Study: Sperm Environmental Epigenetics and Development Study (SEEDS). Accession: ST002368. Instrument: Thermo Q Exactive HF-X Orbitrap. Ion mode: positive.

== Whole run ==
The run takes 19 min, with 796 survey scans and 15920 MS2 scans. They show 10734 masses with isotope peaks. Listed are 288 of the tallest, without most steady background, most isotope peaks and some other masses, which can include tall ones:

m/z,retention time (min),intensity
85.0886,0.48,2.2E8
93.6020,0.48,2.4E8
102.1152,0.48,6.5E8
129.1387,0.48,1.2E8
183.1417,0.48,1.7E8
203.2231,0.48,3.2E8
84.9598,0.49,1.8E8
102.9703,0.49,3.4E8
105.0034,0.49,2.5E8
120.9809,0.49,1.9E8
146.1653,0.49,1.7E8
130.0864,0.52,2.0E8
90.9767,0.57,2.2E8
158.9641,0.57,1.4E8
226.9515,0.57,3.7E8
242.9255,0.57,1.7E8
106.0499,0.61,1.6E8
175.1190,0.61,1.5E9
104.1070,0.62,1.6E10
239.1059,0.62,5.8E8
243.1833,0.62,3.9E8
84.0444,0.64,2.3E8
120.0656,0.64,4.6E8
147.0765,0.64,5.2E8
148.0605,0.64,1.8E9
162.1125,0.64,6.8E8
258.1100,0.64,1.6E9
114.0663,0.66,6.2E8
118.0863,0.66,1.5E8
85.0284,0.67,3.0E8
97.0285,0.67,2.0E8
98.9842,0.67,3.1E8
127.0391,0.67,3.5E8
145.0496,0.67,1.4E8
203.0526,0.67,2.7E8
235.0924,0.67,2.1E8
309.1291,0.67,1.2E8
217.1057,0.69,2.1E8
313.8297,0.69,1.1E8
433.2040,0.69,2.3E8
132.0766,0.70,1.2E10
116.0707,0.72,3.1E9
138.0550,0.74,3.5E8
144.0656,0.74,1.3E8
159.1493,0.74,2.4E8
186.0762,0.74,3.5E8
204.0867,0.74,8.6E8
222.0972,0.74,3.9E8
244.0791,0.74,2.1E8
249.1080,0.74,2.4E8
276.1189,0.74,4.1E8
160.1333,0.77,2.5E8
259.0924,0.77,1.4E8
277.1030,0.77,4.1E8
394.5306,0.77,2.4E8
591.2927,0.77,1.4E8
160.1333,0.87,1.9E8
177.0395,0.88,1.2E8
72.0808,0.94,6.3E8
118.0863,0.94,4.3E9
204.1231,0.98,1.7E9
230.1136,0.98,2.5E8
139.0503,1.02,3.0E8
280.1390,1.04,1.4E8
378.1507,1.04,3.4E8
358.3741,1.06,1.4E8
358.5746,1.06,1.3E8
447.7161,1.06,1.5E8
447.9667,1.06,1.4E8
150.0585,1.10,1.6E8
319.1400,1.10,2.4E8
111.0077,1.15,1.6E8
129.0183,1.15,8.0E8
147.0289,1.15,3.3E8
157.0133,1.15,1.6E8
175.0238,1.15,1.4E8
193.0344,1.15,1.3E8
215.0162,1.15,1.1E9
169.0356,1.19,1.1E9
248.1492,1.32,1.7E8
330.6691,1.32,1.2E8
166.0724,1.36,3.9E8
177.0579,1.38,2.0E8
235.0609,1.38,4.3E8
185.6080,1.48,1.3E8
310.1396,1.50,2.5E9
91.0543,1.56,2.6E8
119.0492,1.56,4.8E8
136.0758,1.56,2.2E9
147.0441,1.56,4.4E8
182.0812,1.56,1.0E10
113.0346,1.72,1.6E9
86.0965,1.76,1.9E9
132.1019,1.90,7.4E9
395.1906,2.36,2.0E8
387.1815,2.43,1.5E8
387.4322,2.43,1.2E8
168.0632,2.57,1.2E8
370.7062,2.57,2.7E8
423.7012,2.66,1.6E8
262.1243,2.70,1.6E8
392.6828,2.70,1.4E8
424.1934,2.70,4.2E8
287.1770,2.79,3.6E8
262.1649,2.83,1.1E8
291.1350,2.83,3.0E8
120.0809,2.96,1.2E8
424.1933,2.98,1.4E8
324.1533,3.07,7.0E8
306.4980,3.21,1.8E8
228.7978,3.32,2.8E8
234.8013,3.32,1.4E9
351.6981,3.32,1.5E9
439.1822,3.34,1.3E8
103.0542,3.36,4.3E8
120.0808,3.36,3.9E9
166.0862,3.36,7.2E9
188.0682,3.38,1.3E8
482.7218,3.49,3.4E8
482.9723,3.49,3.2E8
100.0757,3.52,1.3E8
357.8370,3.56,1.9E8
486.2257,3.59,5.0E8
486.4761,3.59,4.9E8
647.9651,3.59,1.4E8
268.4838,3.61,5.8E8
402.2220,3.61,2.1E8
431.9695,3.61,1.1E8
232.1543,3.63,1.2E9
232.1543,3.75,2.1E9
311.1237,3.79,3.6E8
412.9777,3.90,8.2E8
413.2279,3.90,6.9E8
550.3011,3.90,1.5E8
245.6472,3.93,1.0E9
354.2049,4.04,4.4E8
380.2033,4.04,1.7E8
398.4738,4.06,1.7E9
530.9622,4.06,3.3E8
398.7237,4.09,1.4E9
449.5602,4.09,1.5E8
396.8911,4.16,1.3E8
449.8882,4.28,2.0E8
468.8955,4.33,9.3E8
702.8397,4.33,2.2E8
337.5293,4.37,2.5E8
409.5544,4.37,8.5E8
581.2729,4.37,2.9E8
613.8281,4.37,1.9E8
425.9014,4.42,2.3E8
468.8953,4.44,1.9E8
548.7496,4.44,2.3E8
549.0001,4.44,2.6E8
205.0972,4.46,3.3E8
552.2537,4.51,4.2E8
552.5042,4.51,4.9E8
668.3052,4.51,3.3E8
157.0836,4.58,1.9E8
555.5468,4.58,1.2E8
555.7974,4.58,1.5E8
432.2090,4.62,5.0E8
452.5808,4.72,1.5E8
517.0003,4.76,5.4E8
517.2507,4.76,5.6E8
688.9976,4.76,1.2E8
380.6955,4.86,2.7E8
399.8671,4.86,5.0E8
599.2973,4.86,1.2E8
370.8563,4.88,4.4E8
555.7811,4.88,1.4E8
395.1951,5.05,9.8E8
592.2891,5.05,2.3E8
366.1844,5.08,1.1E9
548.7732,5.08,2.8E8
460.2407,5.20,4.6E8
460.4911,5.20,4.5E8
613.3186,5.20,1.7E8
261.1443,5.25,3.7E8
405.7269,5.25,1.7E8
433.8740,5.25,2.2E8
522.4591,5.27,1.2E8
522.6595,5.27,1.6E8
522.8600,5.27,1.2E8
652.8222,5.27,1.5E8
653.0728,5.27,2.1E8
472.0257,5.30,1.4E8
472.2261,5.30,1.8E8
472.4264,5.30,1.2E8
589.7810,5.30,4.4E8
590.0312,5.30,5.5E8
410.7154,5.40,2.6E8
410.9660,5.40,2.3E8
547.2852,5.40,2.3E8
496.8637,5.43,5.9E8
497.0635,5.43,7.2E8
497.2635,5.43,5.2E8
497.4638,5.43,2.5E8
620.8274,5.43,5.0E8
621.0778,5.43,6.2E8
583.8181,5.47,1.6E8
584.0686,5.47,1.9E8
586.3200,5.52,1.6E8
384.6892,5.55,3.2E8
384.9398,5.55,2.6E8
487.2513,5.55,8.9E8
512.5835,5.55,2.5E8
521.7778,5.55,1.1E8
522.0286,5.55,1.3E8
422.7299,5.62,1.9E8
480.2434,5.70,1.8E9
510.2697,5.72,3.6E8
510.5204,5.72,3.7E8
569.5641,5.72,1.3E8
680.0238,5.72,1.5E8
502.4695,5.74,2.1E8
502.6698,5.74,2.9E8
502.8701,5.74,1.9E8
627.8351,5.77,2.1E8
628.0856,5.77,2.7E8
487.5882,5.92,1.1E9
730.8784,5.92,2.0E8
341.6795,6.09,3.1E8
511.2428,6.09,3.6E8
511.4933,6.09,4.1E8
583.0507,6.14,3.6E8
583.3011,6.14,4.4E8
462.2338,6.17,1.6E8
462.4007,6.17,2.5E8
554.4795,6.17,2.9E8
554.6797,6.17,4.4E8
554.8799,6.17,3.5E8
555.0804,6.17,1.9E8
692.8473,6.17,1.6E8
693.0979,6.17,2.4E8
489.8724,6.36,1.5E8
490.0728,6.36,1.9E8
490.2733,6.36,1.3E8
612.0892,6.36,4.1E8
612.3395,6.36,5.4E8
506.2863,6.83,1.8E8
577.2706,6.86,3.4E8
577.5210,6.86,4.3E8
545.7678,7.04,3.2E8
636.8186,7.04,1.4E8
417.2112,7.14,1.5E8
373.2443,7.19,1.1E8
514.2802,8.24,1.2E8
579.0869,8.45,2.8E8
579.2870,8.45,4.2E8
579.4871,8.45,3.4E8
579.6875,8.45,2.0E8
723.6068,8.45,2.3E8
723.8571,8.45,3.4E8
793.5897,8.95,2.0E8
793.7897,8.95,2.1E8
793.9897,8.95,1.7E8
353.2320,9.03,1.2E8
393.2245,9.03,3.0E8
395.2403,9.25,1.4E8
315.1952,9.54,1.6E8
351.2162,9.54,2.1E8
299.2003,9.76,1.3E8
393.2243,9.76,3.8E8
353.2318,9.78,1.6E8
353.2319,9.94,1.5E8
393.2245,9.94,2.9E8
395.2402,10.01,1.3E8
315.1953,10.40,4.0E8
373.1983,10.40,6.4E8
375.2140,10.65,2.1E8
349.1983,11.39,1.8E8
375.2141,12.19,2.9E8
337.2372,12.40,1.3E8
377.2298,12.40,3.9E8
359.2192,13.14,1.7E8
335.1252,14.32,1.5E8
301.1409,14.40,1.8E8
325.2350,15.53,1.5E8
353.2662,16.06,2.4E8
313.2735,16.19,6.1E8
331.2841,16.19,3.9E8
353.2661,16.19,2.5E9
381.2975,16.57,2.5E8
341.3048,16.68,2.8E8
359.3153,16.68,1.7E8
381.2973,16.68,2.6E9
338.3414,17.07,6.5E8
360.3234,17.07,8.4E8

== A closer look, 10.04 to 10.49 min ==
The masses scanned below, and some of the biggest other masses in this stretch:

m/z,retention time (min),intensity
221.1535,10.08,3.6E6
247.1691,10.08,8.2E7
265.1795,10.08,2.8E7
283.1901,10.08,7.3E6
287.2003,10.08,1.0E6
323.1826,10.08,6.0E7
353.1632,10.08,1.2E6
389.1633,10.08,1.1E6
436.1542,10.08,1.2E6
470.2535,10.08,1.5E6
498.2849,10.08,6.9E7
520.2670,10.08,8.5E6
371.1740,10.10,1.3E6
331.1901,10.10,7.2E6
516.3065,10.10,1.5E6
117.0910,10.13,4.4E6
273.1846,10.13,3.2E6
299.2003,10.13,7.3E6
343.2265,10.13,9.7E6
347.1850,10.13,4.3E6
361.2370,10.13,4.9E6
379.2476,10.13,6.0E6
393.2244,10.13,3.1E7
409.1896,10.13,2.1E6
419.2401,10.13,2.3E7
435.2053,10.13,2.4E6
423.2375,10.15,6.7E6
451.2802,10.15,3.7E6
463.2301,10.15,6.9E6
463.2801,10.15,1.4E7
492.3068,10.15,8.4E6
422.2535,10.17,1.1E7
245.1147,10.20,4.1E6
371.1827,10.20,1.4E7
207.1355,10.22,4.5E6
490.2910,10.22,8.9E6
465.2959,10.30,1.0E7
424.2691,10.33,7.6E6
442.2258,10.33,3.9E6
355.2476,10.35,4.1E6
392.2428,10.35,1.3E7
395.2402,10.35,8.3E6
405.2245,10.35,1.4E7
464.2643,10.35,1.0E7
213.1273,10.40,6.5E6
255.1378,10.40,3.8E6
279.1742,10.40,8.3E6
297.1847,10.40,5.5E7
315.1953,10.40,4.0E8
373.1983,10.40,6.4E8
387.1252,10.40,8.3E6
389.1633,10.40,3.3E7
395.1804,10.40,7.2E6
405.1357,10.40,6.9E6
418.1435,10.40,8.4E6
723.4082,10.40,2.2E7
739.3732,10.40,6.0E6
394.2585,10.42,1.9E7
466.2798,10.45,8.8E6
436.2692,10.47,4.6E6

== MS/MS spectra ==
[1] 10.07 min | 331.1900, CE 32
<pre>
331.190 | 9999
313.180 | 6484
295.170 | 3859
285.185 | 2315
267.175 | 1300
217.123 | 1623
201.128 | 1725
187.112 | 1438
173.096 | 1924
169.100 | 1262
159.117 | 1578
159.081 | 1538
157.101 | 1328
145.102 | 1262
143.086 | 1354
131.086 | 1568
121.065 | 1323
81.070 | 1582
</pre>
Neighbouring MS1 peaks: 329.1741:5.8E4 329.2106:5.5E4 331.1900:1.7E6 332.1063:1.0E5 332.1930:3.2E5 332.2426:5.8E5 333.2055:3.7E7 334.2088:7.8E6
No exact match. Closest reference: prostaglandin J2, CCCCCC(O)C=CC1=C(C=CCCCCC(=O)O)CCC1=O ([M+H-H2O]+ 317.2111), shifted by +13.9793 (+O -H2). That gives C20H27O4+. The link is tentative.
Peaks:
- 81.070 C6H9+
- 121.065 C8H9O+
- 131.086 C10H11+
- 143.086 C11H11+
- 145.102 C11H13+
- 157.101 C12H13+
- 159.081 C11H11O+
- 169.100 C13H13+
- 173.096 C12H13O+
- 187.112 C13H15O+
- 201.128 C14H17O+
- 267.175 C19H23O+ loss of CH2O2 + H2O
- 285.185 C19H25O2+ loss of CH2O2
- 295.170 C20H23O2+ loss of 2 H2O
- 313.180 C20H25O3+ loss of H2O
- 331.190 C20H27O4+ (precursor)

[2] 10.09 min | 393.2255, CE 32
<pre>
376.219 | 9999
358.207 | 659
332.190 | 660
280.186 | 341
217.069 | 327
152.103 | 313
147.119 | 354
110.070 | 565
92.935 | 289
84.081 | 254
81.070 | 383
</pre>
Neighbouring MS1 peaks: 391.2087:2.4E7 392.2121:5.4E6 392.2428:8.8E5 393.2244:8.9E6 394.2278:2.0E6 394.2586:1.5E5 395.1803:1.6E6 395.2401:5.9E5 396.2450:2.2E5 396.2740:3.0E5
Ion formula C20H34NaO6+; adduct and structure open. This scan alone may not settle the call.

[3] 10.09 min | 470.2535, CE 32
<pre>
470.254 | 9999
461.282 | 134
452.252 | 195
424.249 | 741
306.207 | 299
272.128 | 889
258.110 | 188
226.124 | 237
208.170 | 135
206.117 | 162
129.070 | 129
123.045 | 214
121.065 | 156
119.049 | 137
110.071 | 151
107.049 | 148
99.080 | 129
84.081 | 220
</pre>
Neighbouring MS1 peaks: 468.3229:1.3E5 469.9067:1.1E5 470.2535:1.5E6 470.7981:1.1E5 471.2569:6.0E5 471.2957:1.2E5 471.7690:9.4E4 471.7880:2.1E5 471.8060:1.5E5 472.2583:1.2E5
Ion formula C27H36NO6+; adduct and structure open.
Peaks:
- 84.081 C5H10N+
- 99.080 C6H11O+
- 107.049 C7H7O+
- 119.049 C8H7O+
- 121.065 C8H9O+
- 123.045 C7H7O2+
- 129.070 C10H9+
- 206.117 C12H16NO2+
- 208.170 C13H22NO+
- 226.124 C15H16NO+
- 258.110 C12H18O6+•
- 272.128 C16H18NO3+
- 306.207 C18H28NO3+
- 424.249 C26H34NO4+ loss of CH2O2
- 470.254 C27H36NO6+ (precursor)

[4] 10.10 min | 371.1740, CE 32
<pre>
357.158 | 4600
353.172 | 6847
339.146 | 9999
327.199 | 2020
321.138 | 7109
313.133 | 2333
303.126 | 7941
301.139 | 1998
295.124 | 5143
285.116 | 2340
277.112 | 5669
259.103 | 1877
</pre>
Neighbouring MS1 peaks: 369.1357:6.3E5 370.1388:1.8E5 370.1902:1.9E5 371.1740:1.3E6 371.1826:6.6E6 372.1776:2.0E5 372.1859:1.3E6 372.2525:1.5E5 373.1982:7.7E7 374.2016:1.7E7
Reads as metal adduct ion. The spectrum may be mixed.

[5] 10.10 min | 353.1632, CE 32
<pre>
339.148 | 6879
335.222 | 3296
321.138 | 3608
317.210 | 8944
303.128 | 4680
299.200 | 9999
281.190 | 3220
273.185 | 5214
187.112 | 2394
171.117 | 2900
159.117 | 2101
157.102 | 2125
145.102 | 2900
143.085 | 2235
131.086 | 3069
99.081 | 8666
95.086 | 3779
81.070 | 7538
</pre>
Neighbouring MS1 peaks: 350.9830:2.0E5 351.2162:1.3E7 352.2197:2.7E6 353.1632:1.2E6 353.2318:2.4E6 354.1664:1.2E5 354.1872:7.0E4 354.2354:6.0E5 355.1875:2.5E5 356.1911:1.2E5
Precursor loses CH4O to 321.138. Small ions: 171.117 C13H15+, 159.117 C12H15+, 157.102 C12H13+, 145.102 C11H13+, 143.085 C11H11+, 131.086 C10H11+, 99.081 C6H11O+, 95.086 C7H11+, 81.070 C6H9+. The spectrum may be mixed.

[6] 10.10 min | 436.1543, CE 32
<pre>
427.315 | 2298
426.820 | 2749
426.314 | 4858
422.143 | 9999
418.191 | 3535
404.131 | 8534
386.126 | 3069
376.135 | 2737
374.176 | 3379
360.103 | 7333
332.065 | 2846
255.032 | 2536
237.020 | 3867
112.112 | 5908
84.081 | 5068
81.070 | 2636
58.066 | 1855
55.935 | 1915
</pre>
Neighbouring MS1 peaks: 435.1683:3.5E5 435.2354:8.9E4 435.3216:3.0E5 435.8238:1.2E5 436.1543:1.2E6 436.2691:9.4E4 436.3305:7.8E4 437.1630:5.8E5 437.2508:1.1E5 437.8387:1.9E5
Small ions: 112.112 C7H14N+, 84.081 C5H10N+, 81.070 C6H9+, 58.066 C3H8N+. Often a marker: 84.081 (lysine or pipecolate immonium); isomers are possible.

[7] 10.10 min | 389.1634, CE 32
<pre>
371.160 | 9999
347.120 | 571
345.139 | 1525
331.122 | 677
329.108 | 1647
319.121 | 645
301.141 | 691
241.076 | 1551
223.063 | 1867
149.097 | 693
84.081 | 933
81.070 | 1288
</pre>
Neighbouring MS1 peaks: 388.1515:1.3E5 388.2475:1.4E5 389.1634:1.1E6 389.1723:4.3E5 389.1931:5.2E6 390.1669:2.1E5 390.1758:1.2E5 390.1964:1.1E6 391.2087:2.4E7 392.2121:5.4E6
Small ions: 84.081 C5H10N+, 81.070 C6H9+. The spectrum may be mixed.

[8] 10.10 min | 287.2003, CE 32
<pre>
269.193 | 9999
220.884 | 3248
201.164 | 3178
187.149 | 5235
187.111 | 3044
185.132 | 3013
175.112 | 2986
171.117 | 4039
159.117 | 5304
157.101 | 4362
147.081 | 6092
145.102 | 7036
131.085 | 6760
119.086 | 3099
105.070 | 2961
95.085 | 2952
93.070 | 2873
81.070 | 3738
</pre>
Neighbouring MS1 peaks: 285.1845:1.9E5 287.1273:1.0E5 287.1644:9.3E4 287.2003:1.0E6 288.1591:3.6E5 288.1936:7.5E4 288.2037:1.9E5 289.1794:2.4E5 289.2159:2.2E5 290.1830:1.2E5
Small ions: 171.117 C13H15+, 159.117 C12H15+, 157.101 C12H13+, 145.102 C11H13+, 131.085 C10H11+, 119.086 C9H11+, 105.070 C8H9+, 95.085 C7H11+, 93.070 C7H9+, 81.070 C6H9+.

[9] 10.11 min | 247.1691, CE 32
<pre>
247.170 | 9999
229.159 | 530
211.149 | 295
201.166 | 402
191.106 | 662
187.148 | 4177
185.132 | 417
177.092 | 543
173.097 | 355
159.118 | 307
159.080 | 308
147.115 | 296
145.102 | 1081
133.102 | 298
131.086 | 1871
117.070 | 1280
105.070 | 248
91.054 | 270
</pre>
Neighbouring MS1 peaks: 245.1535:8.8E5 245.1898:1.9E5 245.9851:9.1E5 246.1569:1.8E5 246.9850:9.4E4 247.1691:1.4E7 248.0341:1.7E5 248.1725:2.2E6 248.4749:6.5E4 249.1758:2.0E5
Ion formula C16H23O2+; adduct and structure open.
Peaks:
- 91.054 C7H7+
- 105.070 C8H9+
- 117.070 C9H9+
- 131.086 C10H11+
- 133.102 C10H13+
- 145.102 C11H13+
- 159.080 C11H11O+ loss of C5H12O
- 173.097 C12H13O+ loss of C4H10O
- 177.092 C11H13O2+ loss of C5H10
- 185.132 C14H17+ loss of C2H6O2
- 187.148 C14H19+ loss of C2H4O2
- 191.106 C12H15O2+ loss of C4H8
- 211.149 C16H19+ loss of 2 H2O
- 229.159 C16H21O+ loss of H2O
- 247.170 C16H23O2+ (precursor)

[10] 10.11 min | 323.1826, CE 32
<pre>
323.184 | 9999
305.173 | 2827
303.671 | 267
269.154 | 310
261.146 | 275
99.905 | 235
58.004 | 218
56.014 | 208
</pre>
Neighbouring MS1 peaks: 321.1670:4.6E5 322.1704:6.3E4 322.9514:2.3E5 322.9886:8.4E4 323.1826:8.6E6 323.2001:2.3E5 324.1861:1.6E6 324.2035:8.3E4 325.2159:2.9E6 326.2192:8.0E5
Tentative composition C16H28NaO5+.
Chance of each structure for C16H28O5 [M+Na]+:
- Tetranor-PGF1alpha, CCCCCC(O)C=CC1C(O)CC(O)C1CCC(=O)O: 0.38
- not listed: 0.62
Peaks:
- 261.146 C14H22NaO3+ loss of C2H6O2
- 305.173 C16H26NaO4+ loss of H2O
- 323.184 C16H28NaO5+ (precursor)

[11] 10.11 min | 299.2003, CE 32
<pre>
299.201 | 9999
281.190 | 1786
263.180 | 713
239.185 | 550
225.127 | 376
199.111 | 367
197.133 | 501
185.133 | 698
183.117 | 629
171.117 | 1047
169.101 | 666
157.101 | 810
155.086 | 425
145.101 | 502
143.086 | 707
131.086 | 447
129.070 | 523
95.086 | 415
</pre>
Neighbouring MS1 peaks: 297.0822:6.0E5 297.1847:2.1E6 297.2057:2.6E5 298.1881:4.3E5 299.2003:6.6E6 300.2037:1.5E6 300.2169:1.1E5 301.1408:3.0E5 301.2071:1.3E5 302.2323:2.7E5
Ion formula C20H27O2+; adduct and structure open.
Peaks:
- 95.086 C7H11+
- 129.070 C10H9+
- 131.086 C10H11+
- 143.086 C11H11+
- 145.101 C11H13+
- 155.086 C12H11+
- 157.101 C12H13+
- 169.101 C13H13+
- 171.117 C13H15+
- 183.117 C14H15+
- 185.133 C14H17+
- 197.133 C15H17+
- 199.111 C14H15O+
- 225.127 C16H17O+ loss of C4H10O
- 263.180 C20H23+ loss of 2 H2O
- 281.190 C20H25O+ loss of H2O
- 299.201 C20H27O2+ (precursor)

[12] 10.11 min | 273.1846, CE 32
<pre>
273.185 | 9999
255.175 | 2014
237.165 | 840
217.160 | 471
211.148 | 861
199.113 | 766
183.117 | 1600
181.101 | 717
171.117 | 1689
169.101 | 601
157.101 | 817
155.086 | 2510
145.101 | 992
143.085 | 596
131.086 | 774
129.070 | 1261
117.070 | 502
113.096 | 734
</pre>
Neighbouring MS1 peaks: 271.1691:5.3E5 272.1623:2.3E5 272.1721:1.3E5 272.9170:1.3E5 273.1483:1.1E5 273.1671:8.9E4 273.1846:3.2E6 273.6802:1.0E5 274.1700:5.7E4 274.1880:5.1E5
Ion formula C18H25O2+; adduct and structure open.
Peaks:
- 113.096 C7H13O+
- 117.070 C9H9+
- 129.070 C10H9+
- 131.086 C10H11+
- 143.085 C11H11+
- 145.101 C11H13+
- 155.086 C12H11+
- 157.101 C12H13+
- 169.101 C13H13+
- 171.117 C13H15+
- 183.117 C14H15+ loss of C4H10O2
- 199.113 C14H15O+ loss of C4H10O
- 211.148 C16H19+ loss of C2H6O2
- 217.160 C15H21O+ loss of C3H4O
- 237.165 C18H21+ loss of 2 H2O
- 255.175 C18H23O+ loss of H2O
- 273.185 C18H25O2+ (precursor)

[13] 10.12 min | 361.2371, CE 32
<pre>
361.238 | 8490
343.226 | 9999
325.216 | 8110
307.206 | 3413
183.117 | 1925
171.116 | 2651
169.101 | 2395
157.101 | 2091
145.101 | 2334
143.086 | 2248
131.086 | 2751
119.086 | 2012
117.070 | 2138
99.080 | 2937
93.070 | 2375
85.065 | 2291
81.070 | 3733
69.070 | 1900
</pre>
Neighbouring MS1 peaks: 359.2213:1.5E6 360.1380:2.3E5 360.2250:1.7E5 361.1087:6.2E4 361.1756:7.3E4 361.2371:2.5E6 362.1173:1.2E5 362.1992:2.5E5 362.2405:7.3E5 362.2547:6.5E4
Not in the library, but it fragments like 3a,7k-chenodeoxy-cholic-acid (CC(CCC(=O)O)C1CCC2C3C(=O)CC4CC(O)CCC4(C)C3CCC12C) offset by -30.0470 = -C2H6. Ion C22H33O4+, neutral C22H32O4. The scaffold is a hypothesis.
Peaks:
- 81.070 C6H9+
- 93.070 C7H9+
- 117.070 C9H9+
- 119.086 C9H11+
- 131.086 C10H11+
- 143.086 C11H11+
- 145.101 C11H13+
- 157.101 C12H13+
- 169.101 C13H13+
- 171.116 C13H15+
- 183.117 C14H15+
- 307.206 C22H27O+ loss of 3 H2O
- 325.216 C22H29O2+ loss of 2 H2O
- 343.226 C22H31O3+ loss of H2O
- 361.238 C22H33O4+ (precursor)

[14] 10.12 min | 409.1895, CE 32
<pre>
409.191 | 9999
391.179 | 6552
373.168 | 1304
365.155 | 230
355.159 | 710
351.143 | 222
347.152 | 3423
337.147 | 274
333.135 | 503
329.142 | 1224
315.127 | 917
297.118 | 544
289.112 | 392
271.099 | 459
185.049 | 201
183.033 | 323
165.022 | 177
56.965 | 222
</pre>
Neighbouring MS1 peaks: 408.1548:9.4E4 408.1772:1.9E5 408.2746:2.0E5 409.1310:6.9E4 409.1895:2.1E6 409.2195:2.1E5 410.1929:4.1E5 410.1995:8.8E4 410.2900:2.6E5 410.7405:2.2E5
Reads as metal adduct ion.

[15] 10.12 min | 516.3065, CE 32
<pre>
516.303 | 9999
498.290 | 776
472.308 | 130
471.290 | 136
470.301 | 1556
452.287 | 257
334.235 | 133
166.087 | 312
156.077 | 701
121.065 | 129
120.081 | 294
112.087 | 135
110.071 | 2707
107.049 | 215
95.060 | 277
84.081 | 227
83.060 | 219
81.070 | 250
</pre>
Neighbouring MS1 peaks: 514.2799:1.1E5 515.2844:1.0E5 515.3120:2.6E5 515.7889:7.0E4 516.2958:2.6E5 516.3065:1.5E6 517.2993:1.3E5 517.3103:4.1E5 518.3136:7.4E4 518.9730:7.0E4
Precursor loses CH2O2 to 470.301. Candidate ion formulas, none certain: C28H42N3O6+ 0.67. The first would be C28H41N3O6 as [M+H]+. If C28H42N3O6+: fragment formulas: 470.301 C27H40N3O4+, 334.235 C15H32N3O5+, 166.087 C9H12NO2+, 156.077 C6H10N3O2+, 121.065 C8H9O+, 120.081 C8H10N+, 112.087 C5H10N3+, 110.071 C5H8N3+, 107.049 C7H7O+, 95.060 C5H7N2+, 84.081 C5H10N+, 83.060 C4H7N2+, 81.070 C6H9+. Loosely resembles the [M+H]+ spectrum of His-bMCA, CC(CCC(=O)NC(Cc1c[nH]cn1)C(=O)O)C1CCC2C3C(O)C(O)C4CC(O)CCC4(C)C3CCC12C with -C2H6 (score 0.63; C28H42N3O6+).

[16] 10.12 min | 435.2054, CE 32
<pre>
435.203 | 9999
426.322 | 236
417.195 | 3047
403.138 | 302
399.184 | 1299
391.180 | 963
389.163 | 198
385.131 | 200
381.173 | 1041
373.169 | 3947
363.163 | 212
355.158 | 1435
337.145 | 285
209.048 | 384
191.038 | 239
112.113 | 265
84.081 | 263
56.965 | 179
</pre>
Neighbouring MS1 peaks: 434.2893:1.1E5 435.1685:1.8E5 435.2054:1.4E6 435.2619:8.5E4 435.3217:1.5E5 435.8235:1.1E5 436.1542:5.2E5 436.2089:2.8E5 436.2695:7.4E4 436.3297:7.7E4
Precursor loses H2O to 417.195, 2 H2O to 399.184, 3 H2O to 381.173. Small ions: 112.113 C7H14N+, 84.081 C5H10N+.

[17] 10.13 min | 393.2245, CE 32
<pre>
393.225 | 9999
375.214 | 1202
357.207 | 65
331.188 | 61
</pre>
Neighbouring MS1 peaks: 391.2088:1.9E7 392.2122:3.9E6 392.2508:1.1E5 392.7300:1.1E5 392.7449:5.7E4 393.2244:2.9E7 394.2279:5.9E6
Ion formula C20H34NaO6+; adduct and structure open.
Chance of each structure for C20H34O6 [M+Na]+:
- 6-keto-PGF1a, CCCCCC(O)C=CC1C(O)CC(O)C1CC(=O)CCCCC(=O)O: 0.36
- CC1(O)CC23CC1CCC2C(C)(O)C1CC(O)C(C)(C)C1(O)C(O)C3O: 0.08
- grayanotoxin III, CC1(O)CC23CC(O)C4(O)C(CC(O)C4(C)C)C(C)(O)C2CCC1C3O: 0.06
- not listed: 0.50
Peaks:
- 331.188 C18H28NaO4+ loss of C2H6O2
- 375.214 C20H32NaO5+ loss of H2O
- 393.225 C20H34NaO6+ (precursor)

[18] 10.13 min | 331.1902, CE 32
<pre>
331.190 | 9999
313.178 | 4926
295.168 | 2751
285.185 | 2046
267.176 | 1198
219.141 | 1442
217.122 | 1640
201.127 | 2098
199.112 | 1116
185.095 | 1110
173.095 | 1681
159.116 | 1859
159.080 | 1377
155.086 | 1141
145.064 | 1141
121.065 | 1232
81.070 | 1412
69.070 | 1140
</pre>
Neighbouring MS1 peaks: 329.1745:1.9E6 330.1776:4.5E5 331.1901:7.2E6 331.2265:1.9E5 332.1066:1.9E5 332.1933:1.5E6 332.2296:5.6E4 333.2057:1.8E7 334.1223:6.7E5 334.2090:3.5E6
Ion formula C20H27O4+; adduct and structure open.
Peaks:
- 69.070 C5H9+
- 81.070 C6H9+
- 121.065 C8H9O+
- 145.064 C10H9O+
- 155.086 C12H11+
- 159.080 C11H11O+
- 159.116 C12H15+
- 173.095 C12H13O+
- 199.112 C14H15O+
- 217.122 C14H17O2+
- 285.185 C19H25O2+ loss of CH2O2
- 331.190 C20H27O4+ (precursor)

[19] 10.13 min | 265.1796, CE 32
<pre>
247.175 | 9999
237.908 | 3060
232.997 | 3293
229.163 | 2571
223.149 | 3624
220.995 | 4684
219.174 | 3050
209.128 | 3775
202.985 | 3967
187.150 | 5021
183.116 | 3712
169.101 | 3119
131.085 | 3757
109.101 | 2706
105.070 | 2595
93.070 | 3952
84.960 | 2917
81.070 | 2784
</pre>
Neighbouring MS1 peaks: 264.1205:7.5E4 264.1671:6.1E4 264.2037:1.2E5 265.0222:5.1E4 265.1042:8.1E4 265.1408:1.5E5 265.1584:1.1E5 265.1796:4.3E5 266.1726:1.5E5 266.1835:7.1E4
Tentative composition C16H25O3+.

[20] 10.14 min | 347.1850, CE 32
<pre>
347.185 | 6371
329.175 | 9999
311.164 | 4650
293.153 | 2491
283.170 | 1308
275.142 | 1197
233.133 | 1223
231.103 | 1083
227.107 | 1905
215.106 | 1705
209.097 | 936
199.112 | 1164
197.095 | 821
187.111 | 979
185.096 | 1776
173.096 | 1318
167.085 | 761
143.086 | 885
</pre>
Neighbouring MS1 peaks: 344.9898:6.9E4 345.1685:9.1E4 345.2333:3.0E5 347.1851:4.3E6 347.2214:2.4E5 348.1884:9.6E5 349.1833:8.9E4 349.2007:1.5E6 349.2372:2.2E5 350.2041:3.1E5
Ion formula C20H27O5+; adduct and structure open.
Peaks:
- 143.086 C11H11+
- 167.085 C13H11+
- 173.096 C12H13O+
- 185.096 C13H13O+
- 187.111 C13H15O+
- 197.095 C14H13O+
- 199.112 C14H15O+
- 215.106 C14H15O2+
- 227.107 C15H15O2+
- 233.133 C18H17+
- 283.170 C19H23O2+ loss of CH2O2 + H2O
- 293.153 C20H21O2+ loss of 3 H2O
- 311.164 C20H23O3+ loss of 2 H2O
- 329.175 C20H25O4+ loss of H2O
- 347.185 C20H27O5+ (precursor)

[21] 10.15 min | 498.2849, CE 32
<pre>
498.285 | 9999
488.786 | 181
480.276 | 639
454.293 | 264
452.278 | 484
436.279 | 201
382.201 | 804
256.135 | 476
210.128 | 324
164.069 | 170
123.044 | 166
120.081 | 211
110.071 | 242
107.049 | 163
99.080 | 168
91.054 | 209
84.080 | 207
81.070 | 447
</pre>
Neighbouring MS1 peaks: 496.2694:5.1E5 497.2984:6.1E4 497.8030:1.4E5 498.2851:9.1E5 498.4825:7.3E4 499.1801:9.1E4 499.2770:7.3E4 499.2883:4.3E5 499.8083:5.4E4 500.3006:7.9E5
Ion formula C29H40NO6+; adduct and structure open.
Peaks:
- 81.070 C6H9+
- 84.080 C5H10N+
- 91.054 C7H7+
- 99.080 C6H11O+
- 107.049 C7H7O+
- 120.081 C8H10N+
- 123.044 C7H7O2+
- 210.128 C15H16N+
- 382.201 C23H28NO4+
- 480.276 C29H38NO5+ loss of H2O
- 498.285 C29H40NO6+ (precursor)

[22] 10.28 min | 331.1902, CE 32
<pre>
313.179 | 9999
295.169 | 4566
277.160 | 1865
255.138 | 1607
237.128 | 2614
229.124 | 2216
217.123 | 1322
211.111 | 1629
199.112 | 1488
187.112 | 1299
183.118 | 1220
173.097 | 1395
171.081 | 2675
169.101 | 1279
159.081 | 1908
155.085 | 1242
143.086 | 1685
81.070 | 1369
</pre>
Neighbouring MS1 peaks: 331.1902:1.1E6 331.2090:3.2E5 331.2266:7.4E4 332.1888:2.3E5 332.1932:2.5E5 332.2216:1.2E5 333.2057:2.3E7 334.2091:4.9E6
Ion formula C20H27O4+; adduct and structure open.
Peaks:
- 81.070 C6H9+
- 143.086 C11H11+
- 155.085 C12H11+
- 159.081 C11H11O+
- 169.101 C13H13+
- 171.081 C12H11O+
- 173.097 C12H13O+
- 183.118 C14H15+
- 187.112 C13H15O+
- 199.112 C14H15O+
- 217.123 C14H17O2+
- 237.128 C17H17O+
- 255.138 C17H19O2+ loss of C3H8O2
- 295.169 C20H23O2+ loss of 2 H2O
- 313.179 C20H25O3+ loss of H2O

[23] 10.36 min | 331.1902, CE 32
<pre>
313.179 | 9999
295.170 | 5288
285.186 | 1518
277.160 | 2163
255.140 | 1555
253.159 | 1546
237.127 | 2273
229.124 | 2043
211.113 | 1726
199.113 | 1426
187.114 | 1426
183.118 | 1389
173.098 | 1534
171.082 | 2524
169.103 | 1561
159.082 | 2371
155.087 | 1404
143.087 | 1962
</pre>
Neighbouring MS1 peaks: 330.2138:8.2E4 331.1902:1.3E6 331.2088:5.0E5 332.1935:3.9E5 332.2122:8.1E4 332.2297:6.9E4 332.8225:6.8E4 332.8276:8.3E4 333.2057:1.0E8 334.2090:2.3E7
Ion formula C20H27O4+; adduct and structure open. This scan alone may not settle the call.
Peaks:
- 155.087 C12H11+
- 199.113 C14H15O+
- 237.127 C17H17O+
- 253.159 C18H21O+ loss of C2H6O3
- 277.160 C20H21O+ loss of 3 H2O
- 285.186 C19H25O2+ loss of CH2O2
- 295.170 C20H23O2+ loss of 2 H2O
- 313.179 C20H25O3+ loss of H2O

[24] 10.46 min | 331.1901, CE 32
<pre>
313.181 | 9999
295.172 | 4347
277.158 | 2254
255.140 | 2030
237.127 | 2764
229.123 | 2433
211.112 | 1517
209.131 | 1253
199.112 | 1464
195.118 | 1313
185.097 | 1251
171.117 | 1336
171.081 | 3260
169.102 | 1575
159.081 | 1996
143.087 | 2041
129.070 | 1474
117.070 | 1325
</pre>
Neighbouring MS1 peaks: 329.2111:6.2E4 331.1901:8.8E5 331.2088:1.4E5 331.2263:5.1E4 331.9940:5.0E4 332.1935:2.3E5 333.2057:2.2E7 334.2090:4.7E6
Ion formula C20H27O4+; adduct and structure open.
Peaks:
- 117.070 C9H9+
- 129.070 C10H9+
- 143.087 C11H11+
- 159.081 C11H11O+
- 169.102 C13H13+
- 171.081 C12H11O+
- 171.117 C13H15+
- 185.097 C13H13O+
- 195.118 C15H15+
- 199.112 C14H15O+
- 211.112 C15H15O+
- 229.123 C15H17O2+
- 237.127 C17H17O+
- 277.158 C20H21O+ loss of 3 H2O
- 313.181 C20H25O3+ loss of H2O

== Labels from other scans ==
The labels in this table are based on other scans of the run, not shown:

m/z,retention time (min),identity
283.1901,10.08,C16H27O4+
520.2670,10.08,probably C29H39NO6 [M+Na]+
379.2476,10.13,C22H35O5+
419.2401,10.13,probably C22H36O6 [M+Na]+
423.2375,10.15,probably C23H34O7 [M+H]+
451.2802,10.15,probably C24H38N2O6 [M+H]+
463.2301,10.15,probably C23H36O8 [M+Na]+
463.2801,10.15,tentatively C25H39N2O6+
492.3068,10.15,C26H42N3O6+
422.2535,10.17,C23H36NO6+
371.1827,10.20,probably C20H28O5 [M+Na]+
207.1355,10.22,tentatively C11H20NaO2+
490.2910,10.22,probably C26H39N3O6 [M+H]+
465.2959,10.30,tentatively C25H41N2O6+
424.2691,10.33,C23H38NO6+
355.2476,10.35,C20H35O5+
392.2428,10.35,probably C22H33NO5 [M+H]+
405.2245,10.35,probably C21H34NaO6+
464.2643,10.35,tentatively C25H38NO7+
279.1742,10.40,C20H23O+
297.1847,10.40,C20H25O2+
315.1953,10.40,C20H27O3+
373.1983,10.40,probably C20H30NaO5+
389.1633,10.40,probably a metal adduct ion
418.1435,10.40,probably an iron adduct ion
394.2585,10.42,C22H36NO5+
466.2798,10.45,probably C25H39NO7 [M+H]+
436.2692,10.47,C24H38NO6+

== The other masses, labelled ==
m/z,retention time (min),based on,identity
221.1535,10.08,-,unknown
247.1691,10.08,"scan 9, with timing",probably [M+H-2H2O]+ of the molecule that gives 283.1901 (C16H26O4)
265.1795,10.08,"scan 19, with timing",probably [M+H-H2O]+ of the molecule that gives 283.1901 (C16H26O4)
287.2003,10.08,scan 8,unknown
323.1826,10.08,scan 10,tentatively C16H28NaO5+
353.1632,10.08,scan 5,unknown
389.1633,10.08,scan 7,unknown
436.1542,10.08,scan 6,unknown
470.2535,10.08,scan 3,C27H36NO6+
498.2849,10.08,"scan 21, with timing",probably [M+H]+ of the molecule that gives 520.2670 (C29H39NO6)
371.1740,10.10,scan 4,probably a metal adduct ion
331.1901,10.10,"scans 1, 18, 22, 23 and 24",C20H27O4+
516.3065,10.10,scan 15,unknown
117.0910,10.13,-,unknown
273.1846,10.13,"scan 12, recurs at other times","C18H25O2+ (perhaps background, or a peak's tail)"
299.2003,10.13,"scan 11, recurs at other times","C20H27O2+ (perhaps background, or a peak's tail)"
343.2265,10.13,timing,probably [M+H-2H2O]+ of the molecule that gives 379.2476 (C22H34O5)
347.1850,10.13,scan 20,C20H27O5+
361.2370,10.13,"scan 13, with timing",probably [M+H-H2O]+ of the molecule that gives 379.2476 (C22H34O5)
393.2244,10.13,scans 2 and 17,probably C20H34NaO6+
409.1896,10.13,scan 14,probably a metal adduct ion
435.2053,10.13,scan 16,unknown
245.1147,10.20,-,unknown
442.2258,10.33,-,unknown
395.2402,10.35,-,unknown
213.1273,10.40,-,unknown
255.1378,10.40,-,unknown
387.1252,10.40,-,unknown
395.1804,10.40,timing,probably [M+2Na-H]+ of the molecule that gives 373.1983 (C20H30O5)
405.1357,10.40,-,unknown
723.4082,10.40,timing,probably [2M+Na]+ of the molecule that gives 373.1983 (C20H30O5)
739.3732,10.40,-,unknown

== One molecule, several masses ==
- At 10.08 min, 2 masses probably come from one molecule, C29H39NO6: 520.2670 [M+Na]+ and 498.2849 [M+H]+.
- At 10.08 min, 3 masses probably come from one molecule, C16H26O4: 283.1901 [M+H]+, 265.1795 [M+H-H2O]+ and 247.1691 [M+H-2H2O]+.
- At 10.13 min, 3 masses probably come from one molecule, C22H34O5: 379.2476 [M+H]+, 361.2370 [M+H-H2O]+ and 343.2265 [M+H-2H2O]+.
- At 10.40 min, 3 masses probably come from one molecule, C20H30O5: 373.1983 [M+Na]+, 395.1804 [M+2Na-H]+ and 723.4082 [2M+Na]+.